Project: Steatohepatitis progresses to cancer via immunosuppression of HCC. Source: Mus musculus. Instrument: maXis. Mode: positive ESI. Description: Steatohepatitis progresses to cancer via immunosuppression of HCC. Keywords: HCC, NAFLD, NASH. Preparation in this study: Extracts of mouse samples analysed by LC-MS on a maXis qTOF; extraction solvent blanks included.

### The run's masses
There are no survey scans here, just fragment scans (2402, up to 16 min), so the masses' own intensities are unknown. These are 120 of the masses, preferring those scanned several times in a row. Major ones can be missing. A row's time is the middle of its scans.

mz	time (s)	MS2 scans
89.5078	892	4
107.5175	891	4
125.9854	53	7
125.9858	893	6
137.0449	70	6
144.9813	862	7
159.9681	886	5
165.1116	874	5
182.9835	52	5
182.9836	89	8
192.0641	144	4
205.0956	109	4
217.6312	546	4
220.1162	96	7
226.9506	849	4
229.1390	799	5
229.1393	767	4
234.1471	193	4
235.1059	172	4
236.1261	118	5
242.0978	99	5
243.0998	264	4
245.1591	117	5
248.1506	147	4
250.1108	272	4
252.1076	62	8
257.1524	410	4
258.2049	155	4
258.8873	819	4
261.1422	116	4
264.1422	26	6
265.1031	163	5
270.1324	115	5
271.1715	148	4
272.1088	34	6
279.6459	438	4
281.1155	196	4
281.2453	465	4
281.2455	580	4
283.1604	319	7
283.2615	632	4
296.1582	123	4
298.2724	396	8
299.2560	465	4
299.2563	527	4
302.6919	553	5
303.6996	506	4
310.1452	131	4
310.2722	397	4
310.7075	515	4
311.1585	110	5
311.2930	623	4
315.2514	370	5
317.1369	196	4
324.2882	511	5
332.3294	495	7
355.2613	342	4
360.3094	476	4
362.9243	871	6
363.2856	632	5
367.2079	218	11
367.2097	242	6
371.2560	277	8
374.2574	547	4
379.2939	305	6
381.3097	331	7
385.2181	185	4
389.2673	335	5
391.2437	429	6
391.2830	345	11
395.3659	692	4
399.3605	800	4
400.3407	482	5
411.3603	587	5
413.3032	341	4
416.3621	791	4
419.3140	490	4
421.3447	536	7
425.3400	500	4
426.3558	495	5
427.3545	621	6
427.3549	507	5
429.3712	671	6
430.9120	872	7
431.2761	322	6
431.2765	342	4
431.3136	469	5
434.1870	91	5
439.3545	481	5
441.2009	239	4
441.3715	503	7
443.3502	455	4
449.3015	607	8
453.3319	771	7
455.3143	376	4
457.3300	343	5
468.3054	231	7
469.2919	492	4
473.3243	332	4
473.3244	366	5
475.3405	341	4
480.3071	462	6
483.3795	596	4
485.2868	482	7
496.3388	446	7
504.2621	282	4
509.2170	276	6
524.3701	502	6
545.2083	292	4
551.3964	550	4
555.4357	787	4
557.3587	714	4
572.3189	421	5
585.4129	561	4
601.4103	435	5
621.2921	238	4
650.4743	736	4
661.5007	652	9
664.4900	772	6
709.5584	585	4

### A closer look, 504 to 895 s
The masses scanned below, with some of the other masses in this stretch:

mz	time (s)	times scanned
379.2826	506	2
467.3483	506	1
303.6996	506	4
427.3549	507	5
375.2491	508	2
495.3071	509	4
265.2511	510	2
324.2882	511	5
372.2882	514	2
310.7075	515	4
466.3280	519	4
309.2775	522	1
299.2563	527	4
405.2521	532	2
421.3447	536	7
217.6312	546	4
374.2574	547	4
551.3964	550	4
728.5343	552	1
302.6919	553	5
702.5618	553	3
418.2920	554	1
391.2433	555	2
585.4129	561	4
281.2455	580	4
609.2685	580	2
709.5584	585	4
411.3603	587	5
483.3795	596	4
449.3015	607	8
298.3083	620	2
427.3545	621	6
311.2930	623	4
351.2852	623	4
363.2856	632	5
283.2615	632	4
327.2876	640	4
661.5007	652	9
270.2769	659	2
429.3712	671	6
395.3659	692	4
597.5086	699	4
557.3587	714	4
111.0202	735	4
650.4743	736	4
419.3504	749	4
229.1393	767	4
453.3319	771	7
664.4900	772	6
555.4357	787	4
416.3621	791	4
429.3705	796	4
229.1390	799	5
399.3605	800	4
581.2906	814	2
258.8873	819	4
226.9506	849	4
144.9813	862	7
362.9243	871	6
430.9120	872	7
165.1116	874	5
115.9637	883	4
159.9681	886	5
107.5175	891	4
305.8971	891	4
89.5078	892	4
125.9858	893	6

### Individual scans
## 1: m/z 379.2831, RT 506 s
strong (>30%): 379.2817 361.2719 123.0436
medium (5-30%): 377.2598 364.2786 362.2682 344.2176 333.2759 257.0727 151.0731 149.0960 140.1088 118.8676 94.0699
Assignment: Tentative composition C23H39O4+. Confidence 0.83.
Assigned peaks: 379.2817 = C23H39O4+ (precursor); 361.2719 = C23H37O3+ (loss of H2O); 333.2759 = C22H37O2+ (loss of CH2O2); 149.0960 = C10H13O+; 123.0436 = C7H7O2+

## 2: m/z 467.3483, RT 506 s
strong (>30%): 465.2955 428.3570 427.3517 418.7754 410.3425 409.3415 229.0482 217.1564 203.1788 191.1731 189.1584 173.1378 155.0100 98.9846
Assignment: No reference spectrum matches. No confident formula.

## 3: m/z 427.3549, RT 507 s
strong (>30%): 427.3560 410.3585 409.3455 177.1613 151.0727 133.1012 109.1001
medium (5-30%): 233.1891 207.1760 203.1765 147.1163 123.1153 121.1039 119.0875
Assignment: Tentative composition C29H47O2+.

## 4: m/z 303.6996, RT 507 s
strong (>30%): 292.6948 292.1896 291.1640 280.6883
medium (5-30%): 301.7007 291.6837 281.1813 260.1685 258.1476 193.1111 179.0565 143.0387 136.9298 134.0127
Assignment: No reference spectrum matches. No confident formula.

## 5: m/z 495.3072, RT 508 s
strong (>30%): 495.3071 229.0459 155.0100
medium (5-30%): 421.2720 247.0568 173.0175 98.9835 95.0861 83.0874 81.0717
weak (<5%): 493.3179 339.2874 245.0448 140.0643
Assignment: Ion C24H48O8P+, likely [M+H]+ of C24H47O8P; structure open. Confidence 0.92. Class: Glycerophospholipids.
Assigned peaks: 495.3071 = C24H48O8P+ (precursor); 421.2720 = C21H42O6P+ (loss of C3H6O2); 339.2874 = C21H39O3+ (loss of C3H9O5P); 247.0568 = C6H16O8P+; 229.0459 = C6H14O7P+; 155.0100 = C3H8O5P+; 98.9835 = H4O4P+; 95.0861 = C7H11+

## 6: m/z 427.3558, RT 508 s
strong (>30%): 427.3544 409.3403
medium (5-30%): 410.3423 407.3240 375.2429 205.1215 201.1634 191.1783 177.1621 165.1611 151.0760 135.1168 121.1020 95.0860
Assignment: Tentative composition C29H47O2+.

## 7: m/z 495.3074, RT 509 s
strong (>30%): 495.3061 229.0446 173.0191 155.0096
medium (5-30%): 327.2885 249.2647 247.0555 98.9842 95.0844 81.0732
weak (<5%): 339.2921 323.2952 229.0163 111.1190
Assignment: Likely the lipid LPG O-18:2 (C24H47O8P, [M+H]+). Confidence 0.73.
Assigned peaks: 495.3061 = C24H48O8P+ (precursor); 339.2921 = C21H39O3+ (loss of C3H9O5P); 327.2885 = C20H39O3+ (loss of C4H9O5P); 323.2952 = C21H39O2+ (loss of C3H9O6P); 229.0446 = C6H14O7P+; 173.0191 = C3H10O6P+; 155.0096 = C3H8O5P+; 98.9842 = H4O4P+; 95.0844 = C7H11+

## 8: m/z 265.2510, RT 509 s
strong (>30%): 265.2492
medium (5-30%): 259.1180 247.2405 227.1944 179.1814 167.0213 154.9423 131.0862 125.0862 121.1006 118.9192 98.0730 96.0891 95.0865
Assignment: The ion is C18H33O+. This scan alone may not settle the call.

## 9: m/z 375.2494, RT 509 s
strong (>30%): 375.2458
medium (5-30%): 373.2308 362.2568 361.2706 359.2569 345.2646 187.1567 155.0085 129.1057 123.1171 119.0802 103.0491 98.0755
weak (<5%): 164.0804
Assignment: Tentative composition C21H36NaO4+. This scan alone may not settle the call.

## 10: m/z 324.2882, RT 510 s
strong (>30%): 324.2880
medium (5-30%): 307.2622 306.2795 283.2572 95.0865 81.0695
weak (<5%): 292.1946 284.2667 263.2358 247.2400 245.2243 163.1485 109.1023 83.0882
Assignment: Tentative composition C20H38NO2+. Confidence 0.86.
Assigned peaks: 324.2880 = C20H38NO2+ (precursor); 307.2622 = C20H35O2+ (loss of NH3); 306.2795 = C20H36NO+ (loss of H2O); 263.2358 = C18H31O+ (loss of C2H7NO); 247.2400 = C18H31+ (loss of C2H7NO2); 245.2243 = C18H29+; 163.1485 = C12H19+ (loss of C8H19NO2); 109.1023 = C8H13+; 95.0865 = C7H11+; 81.0695 = C6H9+

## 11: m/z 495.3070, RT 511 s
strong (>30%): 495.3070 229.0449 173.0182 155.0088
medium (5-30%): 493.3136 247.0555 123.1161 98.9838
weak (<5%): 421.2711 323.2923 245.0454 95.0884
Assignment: Likely the lipid LPG O-18:2 (C24H47O8P, [M+H]+). Confidence 0.73.
Assigned peaks: 495.3070 = C24H48O8P+ (precursor); 421.2711 = C21H42O6P+ (loss of C3H6O2); 323.2923 = C21H39O2+ (loss of C3H9O6P); 229.0449 = C6H14O7P+; 155.0088 = C3H8O5P+; 123.1161 = C9H15+; 98.9838 = H4O4P+

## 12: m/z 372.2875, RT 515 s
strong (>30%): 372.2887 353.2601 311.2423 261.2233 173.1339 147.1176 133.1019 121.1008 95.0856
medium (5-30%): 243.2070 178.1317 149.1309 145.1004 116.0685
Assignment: Tentative composition C24H38NO2+. This scan alone may not settle the call. Confidence 0.84.
Assigned peaks: 372.2887 = C24H38NO2+ (precursor); 261.2233 = C18H29O+ (loss of C6H9NO); 173.1339 = C13H17+ (loss of C11H21NO2); 149.1309 = C11H17+; 147.1176 = C11H15+; 145.1004 = C11H13+; 133.1019 = C10H13+; 121.1008 = C9H13+; 95.0856 = C7H11+

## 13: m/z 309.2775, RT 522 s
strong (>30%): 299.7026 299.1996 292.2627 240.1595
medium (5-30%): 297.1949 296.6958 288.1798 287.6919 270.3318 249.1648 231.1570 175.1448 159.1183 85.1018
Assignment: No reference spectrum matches. No confident formula. Small ions: 85.1018 C6H13+.

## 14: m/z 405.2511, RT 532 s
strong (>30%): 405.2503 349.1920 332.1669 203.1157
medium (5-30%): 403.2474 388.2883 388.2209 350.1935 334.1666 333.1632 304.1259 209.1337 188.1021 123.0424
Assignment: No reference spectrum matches. No confident formula.

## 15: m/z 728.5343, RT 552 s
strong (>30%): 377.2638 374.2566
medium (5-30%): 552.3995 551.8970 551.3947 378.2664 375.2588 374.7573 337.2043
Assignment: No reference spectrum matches. Ranked ion formulas (unconfirmed): C37H80NO8P2+, score 0.08.

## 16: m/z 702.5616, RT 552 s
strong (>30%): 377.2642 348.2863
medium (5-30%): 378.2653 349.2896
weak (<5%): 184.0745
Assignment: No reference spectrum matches. Ranked ion formulas (unconfirmed): C38H76N3O8+, score 0.08.

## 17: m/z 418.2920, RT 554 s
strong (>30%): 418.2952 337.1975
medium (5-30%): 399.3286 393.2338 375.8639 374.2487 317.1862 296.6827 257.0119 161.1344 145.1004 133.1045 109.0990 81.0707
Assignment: The ion is C23H41NNaO4+. This ion alone may not settle the call.

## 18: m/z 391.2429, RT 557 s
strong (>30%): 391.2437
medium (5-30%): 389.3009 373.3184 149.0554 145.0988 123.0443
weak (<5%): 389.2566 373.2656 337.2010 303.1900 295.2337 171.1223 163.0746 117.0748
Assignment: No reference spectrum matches. No confident formula.

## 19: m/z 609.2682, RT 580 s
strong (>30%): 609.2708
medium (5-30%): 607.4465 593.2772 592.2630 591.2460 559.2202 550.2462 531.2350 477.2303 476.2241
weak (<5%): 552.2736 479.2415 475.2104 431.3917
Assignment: Tentative composition C35H37N4O6+. This scan alone may not settle the call. Confidence 0.79.
Assigned peaks: 609.2708 = C35H37N4O6+ (precursor); 531.2350 = C33H31N4O3+ (loss of C2H6O3); 477.2303 = C30H29N4O2+ (loss of C5H8O4); 476.2241 = C32H30NO3+ (loss of C3H7N3O3)

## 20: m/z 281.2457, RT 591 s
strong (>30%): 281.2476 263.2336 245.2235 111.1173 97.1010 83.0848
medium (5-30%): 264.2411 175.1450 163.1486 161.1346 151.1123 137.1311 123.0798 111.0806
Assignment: Ion C18H33O2+, likely [M+H]+ of C18H32O2; structure open. Confidence 0.79.
Assigned peaks: 281.2476 = C18H33O2+ (precursor); 245.2235 = C18H29+ (loss of 2 H2O); 163.1486 = C12H19+ (loss of C6H14O2); 151.1123 = C10H15O+ (loss of C8H18O); 137.1311 = C10H17+ (loss of C8H16O2); 123.0798 = C8H11O+ (loss of C10H22O); 111.1173 = C8H15+ (loss of C10H18O2); 111.0806 = C7H11O+ (loss of C11H22O); 97.1010 = C7H13+ (loss of C11H20O2); 83.0848 = C6H11+ (loss of C12H22O2)

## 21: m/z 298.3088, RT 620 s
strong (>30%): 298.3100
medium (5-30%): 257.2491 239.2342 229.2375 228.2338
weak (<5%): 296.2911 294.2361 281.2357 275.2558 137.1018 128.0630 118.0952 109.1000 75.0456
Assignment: Tentative composition C19H40NO+.

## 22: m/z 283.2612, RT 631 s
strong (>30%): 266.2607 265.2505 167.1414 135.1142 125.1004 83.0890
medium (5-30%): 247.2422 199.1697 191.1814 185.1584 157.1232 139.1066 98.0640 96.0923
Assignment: A weak lead: FA 18:1, C18H34O2, [M+H]+.

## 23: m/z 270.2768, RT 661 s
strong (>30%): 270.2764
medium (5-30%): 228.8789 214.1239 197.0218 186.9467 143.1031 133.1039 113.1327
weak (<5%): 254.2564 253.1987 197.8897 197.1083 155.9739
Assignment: Tentative composition C17H36NO+. This scan alone may not settle the call.

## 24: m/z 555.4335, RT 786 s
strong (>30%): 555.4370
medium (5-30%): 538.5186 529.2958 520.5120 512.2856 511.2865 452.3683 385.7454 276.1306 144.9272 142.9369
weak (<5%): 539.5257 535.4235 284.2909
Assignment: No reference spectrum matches. No confident formula. Precursor loses HF to 535.4235.

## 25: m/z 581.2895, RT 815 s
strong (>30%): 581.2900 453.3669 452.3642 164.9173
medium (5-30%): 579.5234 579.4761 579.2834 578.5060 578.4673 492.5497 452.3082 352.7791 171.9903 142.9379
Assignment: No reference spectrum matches. No confident formula.

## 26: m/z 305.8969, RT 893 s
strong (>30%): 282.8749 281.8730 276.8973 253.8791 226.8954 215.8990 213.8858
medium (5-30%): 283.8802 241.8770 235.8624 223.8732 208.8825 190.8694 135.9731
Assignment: Reads as inorganic or metal-containing ion. This scan alone may not settle the call. Confidence 0.63.

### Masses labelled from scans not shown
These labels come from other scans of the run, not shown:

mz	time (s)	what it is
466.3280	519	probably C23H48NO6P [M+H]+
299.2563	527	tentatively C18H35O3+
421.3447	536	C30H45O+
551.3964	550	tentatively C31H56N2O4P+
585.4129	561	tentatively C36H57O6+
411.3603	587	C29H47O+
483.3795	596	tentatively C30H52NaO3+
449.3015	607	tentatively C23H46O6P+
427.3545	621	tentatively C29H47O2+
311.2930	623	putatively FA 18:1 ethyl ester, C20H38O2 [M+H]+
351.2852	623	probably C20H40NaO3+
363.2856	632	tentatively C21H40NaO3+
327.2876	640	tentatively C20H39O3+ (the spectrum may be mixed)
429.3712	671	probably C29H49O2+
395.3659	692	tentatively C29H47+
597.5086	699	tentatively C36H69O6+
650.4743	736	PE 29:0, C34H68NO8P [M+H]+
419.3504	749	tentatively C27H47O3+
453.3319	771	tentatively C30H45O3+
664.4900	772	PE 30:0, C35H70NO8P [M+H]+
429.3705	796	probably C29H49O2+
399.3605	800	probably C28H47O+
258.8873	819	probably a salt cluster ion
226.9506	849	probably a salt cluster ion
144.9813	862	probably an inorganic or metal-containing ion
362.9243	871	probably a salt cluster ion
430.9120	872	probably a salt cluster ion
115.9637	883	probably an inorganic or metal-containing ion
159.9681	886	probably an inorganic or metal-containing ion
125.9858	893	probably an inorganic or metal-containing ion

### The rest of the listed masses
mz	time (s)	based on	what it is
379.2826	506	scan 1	tentatively C23H39O4+
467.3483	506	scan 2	unknown
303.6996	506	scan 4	unknown
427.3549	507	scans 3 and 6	tentatively C29H47O2+
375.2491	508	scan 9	tentatively C21H36NaO4+
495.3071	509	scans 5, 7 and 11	likely LPG O-18:2, C24H47O8P [M+H]+
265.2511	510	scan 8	probably C18H33O+
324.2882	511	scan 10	tentatively C20H38NO2+
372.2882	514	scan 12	tentatively C24H38NO2+
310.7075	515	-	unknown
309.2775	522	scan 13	unknown
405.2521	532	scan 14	unknown
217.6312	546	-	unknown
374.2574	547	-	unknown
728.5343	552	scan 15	unknown
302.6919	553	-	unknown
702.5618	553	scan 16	unknown
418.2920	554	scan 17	probably C23H41NNaO4+
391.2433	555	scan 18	unknown
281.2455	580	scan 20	probably C18H32O2 [M+H]+
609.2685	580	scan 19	tentatively C35H37N4O6+
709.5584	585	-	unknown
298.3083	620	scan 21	tentatively C19H40NO+
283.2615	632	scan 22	tentatively FA 18:1, C18H34O2 [M+H]+
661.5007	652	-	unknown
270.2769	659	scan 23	tentatively C17H36NO+
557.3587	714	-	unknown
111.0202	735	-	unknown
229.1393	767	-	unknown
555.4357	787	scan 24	unknown
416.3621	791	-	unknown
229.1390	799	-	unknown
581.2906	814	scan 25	unknown
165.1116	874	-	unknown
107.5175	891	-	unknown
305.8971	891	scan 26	probably an inorganic or metal-containing ion
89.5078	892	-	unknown